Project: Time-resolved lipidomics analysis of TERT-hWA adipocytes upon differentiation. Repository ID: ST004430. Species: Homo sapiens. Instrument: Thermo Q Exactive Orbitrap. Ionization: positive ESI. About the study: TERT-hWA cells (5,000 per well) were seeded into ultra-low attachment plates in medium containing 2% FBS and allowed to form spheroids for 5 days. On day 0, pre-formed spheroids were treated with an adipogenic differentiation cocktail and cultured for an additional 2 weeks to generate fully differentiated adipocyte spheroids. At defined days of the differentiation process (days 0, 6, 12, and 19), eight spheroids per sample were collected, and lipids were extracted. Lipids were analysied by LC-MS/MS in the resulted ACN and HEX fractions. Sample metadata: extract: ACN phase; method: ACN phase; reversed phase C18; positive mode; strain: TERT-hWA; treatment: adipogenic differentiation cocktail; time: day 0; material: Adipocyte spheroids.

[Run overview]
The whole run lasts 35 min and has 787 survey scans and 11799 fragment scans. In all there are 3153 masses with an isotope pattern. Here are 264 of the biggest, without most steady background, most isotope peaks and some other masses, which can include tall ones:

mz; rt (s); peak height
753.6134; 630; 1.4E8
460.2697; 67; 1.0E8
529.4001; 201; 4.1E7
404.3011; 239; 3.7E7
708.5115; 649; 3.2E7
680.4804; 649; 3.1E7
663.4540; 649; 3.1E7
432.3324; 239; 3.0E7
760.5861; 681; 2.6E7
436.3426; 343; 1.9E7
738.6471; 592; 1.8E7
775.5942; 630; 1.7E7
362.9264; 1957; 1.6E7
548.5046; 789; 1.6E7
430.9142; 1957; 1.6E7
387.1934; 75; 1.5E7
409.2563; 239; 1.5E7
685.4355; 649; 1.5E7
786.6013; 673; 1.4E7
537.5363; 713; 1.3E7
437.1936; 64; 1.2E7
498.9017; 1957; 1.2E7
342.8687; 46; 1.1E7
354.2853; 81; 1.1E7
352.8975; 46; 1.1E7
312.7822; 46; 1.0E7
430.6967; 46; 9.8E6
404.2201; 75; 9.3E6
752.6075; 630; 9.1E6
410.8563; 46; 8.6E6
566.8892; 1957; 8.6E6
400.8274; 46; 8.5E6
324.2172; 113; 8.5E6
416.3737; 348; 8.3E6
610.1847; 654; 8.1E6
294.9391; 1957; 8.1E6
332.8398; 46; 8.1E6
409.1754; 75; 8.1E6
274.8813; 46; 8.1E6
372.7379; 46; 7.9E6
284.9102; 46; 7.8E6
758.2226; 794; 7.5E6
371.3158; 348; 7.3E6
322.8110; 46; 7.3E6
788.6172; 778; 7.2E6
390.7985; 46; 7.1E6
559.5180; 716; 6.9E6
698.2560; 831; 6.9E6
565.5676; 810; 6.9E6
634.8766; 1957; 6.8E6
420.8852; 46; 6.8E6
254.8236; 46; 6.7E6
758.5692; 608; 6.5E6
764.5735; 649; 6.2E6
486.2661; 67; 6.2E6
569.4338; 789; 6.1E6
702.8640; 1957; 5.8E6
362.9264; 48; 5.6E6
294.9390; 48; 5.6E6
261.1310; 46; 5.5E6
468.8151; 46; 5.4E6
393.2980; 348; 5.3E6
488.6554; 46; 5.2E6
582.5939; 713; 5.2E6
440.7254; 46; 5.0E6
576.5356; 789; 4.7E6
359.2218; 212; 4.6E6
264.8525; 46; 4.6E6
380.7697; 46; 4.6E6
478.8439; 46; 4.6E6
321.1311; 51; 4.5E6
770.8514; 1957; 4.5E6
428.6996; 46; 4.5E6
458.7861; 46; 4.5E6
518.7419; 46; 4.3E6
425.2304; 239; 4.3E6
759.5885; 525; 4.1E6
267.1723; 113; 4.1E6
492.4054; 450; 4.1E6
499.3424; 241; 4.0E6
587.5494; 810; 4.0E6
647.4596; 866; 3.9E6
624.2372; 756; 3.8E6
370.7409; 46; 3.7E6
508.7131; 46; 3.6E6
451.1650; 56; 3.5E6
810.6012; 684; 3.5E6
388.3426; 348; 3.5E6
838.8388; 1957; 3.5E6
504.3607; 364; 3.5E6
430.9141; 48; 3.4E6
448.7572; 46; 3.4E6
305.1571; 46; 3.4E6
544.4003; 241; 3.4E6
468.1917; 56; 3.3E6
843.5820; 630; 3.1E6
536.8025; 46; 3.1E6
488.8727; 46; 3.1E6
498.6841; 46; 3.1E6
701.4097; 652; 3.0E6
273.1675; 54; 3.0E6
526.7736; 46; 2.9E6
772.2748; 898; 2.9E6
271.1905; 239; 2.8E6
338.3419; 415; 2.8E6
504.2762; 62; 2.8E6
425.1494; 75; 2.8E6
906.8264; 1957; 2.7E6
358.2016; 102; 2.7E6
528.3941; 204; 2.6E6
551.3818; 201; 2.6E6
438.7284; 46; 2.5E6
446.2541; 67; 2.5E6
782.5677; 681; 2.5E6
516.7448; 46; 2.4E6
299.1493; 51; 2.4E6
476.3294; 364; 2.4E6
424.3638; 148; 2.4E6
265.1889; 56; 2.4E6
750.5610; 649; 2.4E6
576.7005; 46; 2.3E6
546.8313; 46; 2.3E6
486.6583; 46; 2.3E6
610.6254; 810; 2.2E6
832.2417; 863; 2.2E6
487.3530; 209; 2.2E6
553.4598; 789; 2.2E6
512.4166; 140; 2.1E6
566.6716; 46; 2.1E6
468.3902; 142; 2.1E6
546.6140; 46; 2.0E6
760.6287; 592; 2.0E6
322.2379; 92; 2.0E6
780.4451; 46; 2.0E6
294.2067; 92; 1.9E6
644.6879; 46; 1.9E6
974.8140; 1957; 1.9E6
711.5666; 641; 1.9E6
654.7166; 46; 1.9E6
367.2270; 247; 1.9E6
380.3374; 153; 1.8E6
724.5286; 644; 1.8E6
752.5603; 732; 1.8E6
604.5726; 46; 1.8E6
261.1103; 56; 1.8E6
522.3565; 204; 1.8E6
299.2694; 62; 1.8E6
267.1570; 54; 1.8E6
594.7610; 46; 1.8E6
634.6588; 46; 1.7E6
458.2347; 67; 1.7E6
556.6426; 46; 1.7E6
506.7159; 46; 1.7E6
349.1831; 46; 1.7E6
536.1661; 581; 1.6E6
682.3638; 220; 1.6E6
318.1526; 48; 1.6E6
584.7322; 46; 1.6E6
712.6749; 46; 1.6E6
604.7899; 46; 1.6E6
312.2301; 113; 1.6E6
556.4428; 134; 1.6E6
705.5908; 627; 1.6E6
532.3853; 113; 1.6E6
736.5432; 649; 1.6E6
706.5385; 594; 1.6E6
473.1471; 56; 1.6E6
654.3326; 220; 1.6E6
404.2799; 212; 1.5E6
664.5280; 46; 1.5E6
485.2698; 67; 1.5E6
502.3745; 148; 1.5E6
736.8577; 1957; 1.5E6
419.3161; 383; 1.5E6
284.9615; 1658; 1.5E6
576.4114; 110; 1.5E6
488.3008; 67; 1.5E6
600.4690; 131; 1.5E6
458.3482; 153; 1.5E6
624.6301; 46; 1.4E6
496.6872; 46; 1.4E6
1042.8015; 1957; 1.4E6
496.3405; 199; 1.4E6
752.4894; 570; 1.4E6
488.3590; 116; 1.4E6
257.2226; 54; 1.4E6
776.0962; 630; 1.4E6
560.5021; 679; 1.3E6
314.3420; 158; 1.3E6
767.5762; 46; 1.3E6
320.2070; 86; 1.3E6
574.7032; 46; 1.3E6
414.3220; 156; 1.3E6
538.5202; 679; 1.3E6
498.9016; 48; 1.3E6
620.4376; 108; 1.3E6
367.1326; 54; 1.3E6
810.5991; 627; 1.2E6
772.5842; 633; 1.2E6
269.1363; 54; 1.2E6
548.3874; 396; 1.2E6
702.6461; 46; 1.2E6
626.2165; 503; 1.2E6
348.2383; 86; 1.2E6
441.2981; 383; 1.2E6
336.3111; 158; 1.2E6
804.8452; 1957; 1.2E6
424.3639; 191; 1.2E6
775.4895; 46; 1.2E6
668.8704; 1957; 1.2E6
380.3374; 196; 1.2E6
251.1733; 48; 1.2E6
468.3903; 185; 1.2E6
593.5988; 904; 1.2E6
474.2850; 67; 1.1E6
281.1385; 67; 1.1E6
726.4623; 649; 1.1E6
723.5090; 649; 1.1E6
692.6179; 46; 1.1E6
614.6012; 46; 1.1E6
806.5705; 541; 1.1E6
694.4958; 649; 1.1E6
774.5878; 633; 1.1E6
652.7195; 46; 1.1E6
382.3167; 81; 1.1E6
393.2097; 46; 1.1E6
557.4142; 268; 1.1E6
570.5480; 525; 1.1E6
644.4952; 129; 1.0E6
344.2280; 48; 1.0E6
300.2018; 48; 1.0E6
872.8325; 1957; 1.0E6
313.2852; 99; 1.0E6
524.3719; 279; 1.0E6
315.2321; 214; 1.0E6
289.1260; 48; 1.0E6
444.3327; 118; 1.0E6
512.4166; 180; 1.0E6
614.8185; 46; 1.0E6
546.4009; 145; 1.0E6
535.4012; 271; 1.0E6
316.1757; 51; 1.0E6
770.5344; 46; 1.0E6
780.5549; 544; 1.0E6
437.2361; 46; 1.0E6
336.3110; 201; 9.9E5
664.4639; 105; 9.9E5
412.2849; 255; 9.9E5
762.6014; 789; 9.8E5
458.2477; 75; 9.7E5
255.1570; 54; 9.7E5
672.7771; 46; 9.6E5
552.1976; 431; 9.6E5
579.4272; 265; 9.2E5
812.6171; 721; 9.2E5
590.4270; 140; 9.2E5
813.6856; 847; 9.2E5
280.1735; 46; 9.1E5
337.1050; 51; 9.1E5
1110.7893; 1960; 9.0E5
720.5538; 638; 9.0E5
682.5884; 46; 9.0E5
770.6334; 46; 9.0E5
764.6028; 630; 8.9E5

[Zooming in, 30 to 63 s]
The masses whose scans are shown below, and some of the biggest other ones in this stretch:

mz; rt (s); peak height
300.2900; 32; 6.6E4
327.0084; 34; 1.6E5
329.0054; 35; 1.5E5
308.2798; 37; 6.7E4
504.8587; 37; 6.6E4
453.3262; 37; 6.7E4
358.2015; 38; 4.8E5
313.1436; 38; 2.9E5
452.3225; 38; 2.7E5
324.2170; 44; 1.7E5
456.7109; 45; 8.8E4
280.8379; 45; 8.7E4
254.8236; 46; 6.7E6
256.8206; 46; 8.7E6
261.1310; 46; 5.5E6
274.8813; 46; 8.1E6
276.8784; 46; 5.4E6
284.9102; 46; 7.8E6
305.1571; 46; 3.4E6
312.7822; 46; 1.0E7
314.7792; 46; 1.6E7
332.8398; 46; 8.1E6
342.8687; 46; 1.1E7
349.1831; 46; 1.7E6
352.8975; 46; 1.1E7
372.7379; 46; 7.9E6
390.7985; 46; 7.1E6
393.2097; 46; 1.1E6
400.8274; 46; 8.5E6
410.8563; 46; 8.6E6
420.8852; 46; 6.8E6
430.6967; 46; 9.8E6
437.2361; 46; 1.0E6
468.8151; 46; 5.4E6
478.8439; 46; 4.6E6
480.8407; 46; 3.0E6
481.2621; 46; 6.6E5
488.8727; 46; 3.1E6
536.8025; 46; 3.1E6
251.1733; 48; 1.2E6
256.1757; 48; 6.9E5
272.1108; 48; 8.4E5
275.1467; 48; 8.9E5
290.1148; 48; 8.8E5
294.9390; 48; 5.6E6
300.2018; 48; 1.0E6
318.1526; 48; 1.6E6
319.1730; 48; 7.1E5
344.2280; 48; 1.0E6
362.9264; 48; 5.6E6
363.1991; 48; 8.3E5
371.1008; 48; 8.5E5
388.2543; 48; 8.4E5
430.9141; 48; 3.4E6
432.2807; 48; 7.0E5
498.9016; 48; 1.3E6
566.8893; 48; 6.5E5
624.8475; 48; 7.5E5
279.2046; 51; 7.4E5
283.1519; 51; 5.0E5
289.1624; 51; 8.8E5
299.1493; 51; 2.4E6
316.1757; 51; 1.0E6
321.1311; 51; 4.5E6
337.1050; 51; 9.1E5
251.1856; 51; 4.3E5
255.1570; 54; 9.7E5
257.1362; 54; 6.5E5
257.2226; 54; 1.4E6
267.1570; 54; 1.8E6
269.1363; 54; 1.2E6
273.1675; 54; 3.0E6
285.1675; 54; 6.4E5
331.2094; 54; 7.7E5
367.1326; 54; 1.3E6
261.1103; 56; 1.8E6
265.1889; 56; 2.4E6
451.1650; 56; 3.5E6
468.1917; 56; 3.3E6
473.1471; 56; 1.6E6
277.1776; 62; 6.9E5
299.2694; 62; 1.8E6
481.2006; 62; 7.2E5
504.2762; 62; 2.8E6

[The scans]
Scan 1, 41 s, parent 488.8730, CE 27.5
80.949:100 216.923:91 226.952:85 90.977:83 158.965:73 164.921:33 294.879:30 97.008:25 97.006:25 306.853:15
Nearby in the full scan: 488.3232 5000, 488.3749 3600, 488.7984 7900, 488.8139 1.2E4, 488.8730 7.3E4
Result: Reads as inorganic or metal-containing ion.

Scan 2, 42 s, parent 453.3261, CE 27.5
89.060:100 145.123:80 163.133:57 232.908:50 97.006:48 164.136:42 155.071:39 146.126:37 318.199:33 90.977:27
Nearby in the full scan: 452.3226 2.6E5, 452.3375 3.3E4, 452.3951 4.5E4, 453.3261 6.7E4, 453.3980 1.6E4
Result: Ion formula C22H46NO8+; adduct and structure open. The selected precursor is its M+1 isotope peak.

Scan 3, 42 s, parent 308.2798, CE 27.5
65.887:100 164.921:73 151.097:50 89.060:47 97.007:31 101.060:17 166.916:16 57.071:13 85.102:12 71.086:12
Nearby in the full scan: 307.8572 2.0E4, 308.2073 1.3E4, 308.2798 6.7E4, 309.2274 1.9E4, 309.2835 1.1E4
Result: Tentative composition C16H38NO4+. A better scan would help confirm this. Much of the strong signal is not assigned to this ion.

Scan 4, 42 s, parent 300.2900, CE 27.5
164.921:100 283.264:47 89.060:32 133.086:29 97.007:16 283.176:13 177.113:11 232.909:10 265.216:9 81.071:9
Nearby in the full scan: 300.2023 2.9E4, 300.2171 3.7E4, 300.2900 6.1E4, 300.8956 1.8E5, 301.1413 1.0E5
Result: Tentative composition C18H38NO2+. Much of the strong signal is not assigned to this ion. The spectrum may be mixed.

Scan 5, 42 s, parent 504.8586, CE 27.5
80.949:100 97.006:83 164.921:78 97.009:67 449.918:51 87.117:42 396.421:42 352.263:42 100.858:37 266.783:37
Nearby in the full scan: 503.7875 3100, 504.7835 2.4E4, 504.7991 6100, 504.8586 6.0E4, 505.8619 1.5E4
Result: Reads as inorganic or metal-containing ion. A better scan would help confirm this.

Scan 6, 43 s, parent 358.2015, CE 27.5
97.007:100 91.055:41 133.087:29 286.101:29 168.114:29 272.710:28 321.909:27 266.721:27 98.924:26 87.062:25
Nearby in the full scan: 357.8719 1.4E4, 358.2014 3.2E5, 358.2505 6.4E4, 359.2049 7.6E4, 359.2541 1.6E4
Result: Tentative composition C21H28NO4+. A better scan would help confirm this. Much of the strong signal is not assigned to this ion.

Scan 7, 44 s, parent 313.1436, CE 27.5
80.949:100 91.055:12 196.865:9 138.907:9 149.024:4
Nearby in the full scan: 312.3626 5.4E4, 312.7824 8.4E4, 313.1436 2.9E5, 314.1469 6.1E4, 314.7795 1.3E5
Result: Ion formula C19H21O4+; adduct and structure open. A better scan would help confirm this. Much of the strong signal is not assigned to this ion.

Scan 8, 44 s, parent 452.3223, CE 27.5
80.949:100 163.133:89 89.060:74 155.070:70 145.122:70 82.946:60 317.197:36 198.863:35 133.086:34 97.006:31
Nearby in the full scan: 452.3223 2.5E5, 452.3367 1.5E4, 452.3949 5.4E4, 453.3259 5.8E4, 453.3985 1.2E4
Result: Ion formula C22H46NO8+; adduct and structure open. A better scan would help confirm this. Much of the strong signal is not assigned to this ion.

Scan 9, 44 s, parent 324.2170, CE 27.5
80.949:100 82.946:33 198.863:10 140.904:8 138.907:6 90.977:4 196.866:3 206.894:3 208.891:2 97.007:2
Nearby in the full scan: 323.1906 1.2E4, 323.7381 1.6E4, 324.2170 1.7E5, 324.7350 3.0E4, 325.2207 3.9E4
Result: Tentative composition C18H30NO4+. A better scan would help confirm this. Much of the strong signal is not assigned to this ion.

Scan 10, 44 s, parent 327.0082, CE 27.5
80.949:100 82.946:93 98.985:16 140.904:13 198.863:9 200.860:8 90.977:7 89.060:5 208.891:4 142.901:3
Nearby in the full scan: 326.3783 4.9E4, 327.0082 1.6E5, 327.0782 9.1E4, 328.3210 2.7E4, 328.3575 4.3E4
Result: Reads as inorganic or metal-containing ion. The spectrum may be mixed.

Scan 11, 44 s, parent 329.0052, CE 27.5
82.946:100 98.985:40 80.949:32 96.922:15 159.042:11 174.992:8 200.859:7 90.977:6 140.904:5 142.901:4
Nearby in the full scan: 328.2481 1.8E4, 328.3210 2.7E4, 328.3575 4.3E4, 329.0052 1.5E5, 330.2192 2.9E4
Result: Reads as inorganic or metal-containing ion.

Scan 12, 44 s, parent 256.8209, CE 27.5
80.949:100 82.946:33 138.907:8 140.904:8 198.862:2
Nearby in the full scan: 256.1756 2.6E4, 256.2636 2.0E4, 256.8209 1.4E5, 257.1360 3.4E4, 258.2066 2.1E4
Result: Reads as inorganic or metal-containing ion.

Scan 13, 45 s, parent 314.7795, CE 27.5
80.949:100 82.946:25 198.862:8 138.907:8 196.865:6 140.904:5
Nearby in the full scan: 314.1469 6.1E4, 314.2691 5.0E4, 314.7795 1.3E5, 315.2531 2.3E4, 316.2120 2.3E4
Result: Reads as inorganic or metal-containing ion.

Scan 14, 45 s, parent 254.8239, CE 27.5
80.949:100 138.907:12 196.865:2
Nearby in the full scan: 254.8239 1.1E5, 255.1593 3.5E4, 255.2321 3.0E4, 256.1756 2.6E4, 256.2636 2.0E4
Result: Reads as inorganic or metal-containing ion.

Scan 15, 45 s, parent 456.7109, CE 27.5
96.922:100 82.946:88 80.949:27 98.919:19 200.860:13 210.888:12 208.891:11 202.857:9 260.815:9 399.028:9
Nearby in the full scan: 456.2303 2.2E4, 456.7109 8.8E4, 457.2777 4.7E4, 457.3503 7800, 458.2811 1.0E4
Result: Reads as inorganic or metal-containing ion.

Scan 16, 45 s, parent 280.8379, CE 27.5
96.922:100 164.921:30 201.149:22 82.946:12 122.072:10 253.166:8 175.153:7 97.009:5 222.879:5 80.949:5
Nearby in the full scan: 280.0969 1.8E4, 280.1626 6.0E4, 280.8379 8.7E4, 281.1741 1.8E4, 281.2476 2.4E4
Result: Reads as inorganic or metal-containing ion. A better scan would help confirm this.

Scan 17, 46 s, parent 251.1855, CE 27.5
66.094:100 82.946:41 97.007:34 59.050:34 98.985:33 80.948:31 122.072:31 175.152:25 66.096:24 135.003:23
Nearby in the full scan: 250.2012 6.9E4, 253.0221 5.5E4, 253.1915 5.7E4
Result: Ion formula C12H27O5+; adduct and structure open. A better scan would help confirm this.

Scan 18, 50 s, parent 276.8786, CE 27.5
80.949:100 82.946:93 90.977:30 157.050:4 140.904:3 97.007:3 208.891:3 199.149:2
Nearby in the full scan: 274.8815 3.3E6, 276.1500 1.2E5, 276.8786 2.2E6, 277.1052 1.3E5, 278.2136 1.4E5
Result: Reads as inorganic or metal-containing ion.

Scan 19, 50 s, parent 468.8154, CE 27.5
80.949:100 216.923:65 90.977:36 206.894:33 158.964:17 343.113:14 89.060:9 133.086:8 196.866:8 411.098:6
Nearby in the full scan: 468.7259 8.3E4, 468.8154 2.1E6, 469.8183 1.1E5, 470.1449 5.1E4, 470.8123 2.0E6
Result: Reads as inorganic or metal-containing ion.

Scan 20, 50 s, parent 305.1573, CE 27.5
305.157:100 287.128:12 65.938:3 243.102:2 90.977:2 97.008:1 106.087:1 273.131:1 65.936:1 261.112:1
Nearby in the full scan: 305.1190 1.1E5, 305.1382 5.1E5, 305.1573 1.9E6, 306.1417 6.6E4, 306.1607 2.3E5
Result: Ion formula C12H26NaO7+; adduct and structure open.

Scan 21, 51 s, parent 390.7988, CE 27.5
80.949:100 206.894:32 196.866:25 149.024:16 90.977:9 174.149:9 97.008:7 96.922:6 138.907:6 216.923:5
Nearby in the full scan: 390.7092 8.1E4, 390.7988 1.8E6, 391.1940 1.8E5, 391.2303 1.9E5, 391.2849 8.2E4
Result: Reads as inorganic or metal-containing ion.

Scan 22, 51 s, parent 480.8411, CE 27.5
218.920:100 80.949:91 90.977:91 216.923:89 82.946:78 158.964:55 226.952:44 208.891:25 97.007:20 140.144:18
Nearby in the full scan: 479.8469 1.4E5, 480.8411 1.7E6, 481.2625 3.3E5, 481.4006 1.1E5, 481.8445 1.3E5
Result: Reads as inorganic or metal-containing ion.

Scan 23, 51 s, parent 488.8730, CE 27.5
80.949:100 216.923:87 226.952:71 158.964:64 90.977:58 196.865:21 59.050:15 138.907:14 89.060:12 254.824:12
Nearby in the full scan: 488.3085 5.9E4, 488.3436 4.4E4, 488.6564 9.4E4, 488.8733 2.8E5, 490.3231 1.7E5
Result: Reads as inorganic or metal-containing ion.

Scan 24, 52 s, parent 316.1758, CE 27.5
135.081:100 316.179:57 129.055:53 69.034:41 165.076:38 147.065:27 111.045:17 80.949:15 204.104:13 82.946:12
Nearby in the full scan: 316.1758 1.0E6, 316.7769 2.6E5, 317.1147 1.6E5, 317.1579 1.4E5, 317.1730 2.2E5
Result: Low-mass fragments fit 165.076 C6H13O5+, 147.065 C6H11O4+, 135.081 C9H11O+, 129.055 C6H9O3+, 111.045 C6H7O2+.

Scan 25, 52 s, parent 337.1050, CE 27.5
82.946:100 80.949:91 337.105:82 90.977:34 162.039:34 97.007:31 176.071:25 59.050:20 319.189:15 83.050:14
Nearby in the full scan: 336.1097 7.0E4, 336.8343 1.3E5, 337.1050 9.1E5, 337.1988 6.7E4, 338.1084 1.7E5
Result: Ion formula C15H22KO6+; adduct and structure open. Another ion of the same compound would help confirm this.

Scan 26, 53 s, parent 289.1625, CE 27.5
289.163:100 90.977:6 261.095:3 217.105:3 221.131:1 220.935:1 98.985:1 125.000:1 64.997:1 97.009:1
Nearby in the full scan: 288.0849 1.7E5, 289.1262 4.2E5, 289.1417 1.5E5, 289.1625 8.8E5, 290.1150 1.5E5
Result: Tentative composition C12H26NaO6+.

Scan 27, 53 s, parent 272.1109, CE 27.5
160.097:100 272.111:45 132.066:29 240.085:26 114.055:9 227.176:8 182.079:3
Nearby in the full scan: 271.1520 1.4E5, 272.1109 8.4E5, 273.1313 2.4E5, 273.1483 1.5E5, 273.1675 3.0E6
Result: Tentative formulas, best first: C10H19NNaO6+ 0.47. Mass differences fit CH4O to 240.085. Low-mass fragments fit 160.097 C7H14NO3+, 132.066 C5H10NO3+, 114.055 C5H8NO2+.

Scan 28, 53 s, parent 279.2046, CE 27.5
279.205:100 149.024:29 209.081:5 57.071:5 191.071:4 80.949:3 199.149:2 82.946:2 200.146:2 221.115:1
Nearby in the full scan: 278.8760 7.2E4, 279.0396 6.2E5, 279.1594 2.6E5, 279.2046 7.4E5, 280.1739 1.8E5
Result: Ion formula C14H28N2NaO2+; adduct and structure open. Another ion of the same compound would help confirm this. The spectrum may be mixed.

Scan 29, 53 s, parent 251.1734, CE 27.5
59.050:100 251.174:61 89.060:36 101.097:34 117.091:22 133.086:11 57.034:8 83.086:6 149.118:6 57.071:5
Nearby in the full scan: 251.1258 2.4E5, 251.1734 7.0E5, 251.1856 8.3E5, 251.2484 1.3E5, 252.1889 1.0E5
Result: Low-mass fragments fit 117.091 C6H13O2+, 101.097 C6H13O+, 89.060 C4H9O2+. Often a marker: 89.060 (polyethylene glycol unit); isomers are possible. The spectrum may be mixed.

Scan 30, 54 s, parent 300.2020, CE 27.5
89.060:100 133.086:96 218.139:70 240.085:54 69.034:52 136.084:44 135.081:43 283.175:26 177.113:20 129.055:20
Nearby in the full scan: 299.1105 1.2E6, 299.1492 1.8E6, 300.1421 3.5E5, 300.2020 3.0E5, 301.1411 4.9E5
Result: Tentative composition C12H30NO7+. Another ion of the same compound would help confirm this. The spectrum may be mixed.
Annotated peaks: 283.175 C12H27O7+ (loss of NH3); 218.139 C10H20NO4+; 135.081 C9H11O+; 133.086 C6H13O3+; 129.055 C6H9O3+; 89.060 C4H9O2+; 69.034 C4H5O+

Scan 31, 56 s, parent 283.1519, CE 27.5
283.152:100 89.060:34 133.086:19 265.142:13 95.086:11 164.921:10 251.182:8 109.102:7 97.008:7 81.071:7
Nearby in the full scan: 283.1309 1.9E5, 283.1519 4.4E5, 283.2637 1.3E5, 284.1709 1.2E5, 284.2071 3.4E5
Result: Tentative composition C13H24NaO5+. The spectrum may be mixed.
Annotated peaks: 283.152 precursor; 265.142 C13H22NaO4+ (loss of H2O); 133.086 C6H13O3+; 109.102 C8H13+; 95.086 C7H11+; 89.060 C4H9O2+; 81.071 C6H9+

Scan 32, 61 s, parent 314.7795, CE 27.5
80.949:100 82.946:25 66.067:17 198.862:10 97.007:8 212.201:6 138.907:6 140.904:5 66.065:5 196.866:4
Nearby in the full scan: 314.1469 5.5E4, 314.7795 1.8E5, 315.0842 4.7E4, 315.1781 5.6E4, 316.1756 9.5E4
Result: Reads as inorganic or metal-containing ion. The spectrum may be mixed.

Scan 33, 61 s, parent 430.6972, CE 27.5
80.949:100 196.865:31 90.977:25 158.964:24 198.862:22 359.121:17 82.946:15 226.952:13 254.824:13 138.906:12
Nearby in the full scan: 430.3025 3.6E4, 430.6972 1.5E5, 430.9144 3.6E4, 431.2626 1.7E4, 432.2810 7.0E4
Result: Reads as inorganic or metal-containing ion.

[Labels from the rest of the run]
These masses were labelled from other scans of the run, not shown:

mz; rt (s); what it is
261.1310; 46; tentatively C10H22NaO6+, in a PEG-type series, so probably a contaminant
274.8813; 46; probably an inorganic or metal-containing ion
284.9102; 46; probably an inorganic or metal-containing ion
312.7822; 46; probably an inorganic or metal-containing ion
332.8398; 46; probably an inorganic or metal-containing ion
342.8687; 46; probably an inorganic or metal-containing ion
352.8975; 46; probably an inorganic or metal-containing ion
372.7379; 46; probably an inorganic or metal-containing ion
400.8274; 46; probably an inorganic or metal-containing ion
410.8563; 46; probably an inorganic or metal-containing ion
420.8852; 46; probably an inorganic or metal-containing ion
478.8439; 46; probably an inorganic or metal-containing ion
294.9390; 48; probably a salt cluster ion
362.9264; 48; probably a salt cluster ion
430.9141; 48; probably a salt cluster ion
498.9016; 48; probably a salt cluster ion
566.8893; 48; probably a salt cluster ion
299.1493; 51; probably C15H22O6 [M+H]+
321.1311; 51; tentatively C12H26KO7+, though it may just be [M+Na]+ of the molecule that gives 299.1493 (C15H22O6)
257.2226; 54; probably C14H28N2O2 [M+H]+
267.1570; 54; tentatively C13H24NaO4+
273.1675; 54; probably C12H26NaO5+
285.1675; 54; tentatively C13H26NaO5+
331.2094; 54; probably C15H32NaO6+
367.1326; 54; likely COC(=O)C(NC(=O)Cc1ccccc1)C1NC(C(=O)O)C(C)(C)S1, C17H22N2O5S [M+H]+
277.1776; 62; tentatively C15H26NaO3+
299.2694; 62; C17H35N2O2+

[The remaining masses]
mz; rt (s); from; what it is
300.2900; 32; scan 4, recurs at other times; tentatively C18H38NO2+ (the spectrum may be mixed) (perhaps background, or a peak's tail)
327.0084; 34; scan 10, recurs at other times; probably an inorganic or metal-containing ion (perhaps background, or a peak's tail)
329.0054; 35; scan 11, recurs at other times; probably an inorganic or metal-containing ion (perhaps background, or a peak's tail)
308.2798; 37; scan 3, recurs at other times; tentatively C16H38NO4+ (the spectrum may be mixed) (perhaps background, or a peak's tail)
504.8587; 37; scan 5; probably an inorganic or metal-containing ion
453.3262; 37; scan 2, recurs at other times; perhaps an isotope peak of C22H46NO8+ (perhaps background, or a peak's tail)
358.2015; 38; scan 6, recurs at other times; tentatively C21H28NO4+ (the spectrum may be mixed) (perhaps background, or a peak's tail)
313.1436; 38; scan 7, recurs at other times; probably C19H21O4+ (the spectrum may be mixed) (perhaps background, or a peak's tail)
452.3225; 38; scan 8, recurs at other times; probably C22H46NO8+ (the spectrum may be mixed) (perhaps background, or a peak's tail)
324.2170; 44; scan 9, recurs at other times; tentatively C18H30NO4+ (the spectrum may be mixed) (perhaps background, or a peak's tail)
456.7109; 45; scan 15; probably an inorganic or metal-containing ion
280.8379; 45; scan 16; probably an inorganic or metal-containing ion
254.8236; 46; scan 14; probably an inorganic or metal-containing ion
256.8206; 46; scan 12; probably an inorganic or metal-containing ion
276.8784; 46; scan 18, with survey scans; probably an isotope peak of 274.8813
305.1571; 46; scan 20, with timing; probably [M+Na]+ of the molecule that gives 300.2018 (tentatively C12H26O7), in a PEG-type series, so probably a contaminant
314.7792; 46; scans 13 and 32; probably an inorganic or metal-containing ion
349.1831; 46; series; probably an ethoxylated polymer, in a series with steps of C2H4O
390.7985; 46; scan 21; probably an inorganic or metal-containing ion
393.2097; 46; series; probably an ethoxylated polymer, in a series with steps of C2H4O
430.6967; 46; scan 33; probably an inorganic or metal-containing ion
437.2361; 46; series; probably an ethoxylated polymer, in a series with steps of C2H4O
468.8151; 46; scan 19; probably an inorganic or metal-containing ion
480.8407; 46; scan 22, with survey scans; probably an isotope peak of 478.8439
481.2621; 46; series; probably an ethoxylated polymer, in a series with steps of C2H4O
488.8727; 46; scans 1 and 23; probably an inorganic or metal-containing ion
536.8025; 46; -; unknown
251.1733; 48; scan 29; unknown
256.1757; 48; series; probably an ethoxylated polymer, in a series with steps of C2H4O
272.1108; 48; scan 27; unknown
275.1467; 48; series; probably an ethoxylated polymer, in a series with steps of C2H4O
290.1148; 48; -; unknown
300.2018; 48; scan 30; tentatively C12H30NO7+ (the spectrum may be mixed), which with 305.1571 fits [M+NH4]+ of C12H26O7, in a PEG-type series, so probably a contaminant
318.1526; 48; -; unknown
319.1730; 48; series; probably an ethoxylated polymer, in a series with steps of C2H4O
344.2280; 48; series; probably an ethoxylated polymer, in a series with steps of C2H4O
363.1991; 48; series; probably an ethoxylated polymer, in a series with steps of C2H4O
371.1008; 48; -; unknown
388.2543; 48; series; probably an ethoxylated polymer, in a series with steps of C2H4O
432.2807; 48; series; probably an ethoxylated polymer, in a series with steps of C2H4O
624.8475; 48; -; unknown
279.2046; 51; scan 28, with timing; probably [M+Na]+ of the molecule that gives 257.2226 (C14H28N2O2)
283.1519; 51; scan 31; tentatively C13H24NaO5+ (the spectrum may be mixed)
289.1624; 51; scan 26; tentatively C12H26NaO6+, in a PEG-type series, so probably a contaminant
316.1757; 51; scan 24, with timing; probably [M+NH4]+ of the molecule that gives 299.1493 (C15H22O6)
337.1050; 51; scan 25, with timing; probably [M+K]+ of the molecule that gives 299.1493 (C15H22O6)
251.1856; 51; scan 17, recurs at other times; probably C12H27O5+ (perhaps background, or a peak's tail)
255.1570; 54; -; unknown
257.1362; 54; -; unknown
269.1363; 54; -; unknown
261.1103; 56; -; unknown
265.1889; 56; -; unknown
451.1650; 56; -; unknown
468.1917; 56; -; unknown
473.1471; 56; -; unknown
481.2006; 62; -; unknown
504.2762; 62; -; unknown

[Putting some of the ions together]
- At 48 s, 2 masses probably come from one molecule, C12H26O7, in a PEG-type series, so probably a contaminant: 300.2018 [M+NH4]+ and 305.1571 [M+Na]+.
- At 51 s, 3 masses probably come from one molecule, C15H22O6: 299.1493 [M+H]+, 316.1757 [M+NH4]+ and 337.1050 [M+K]+.
- At 54 s, 2 masses probably come from one molecule, C14H28N2O2: 257.2226 [M+H]+ and 279.2046 [M+Na]+.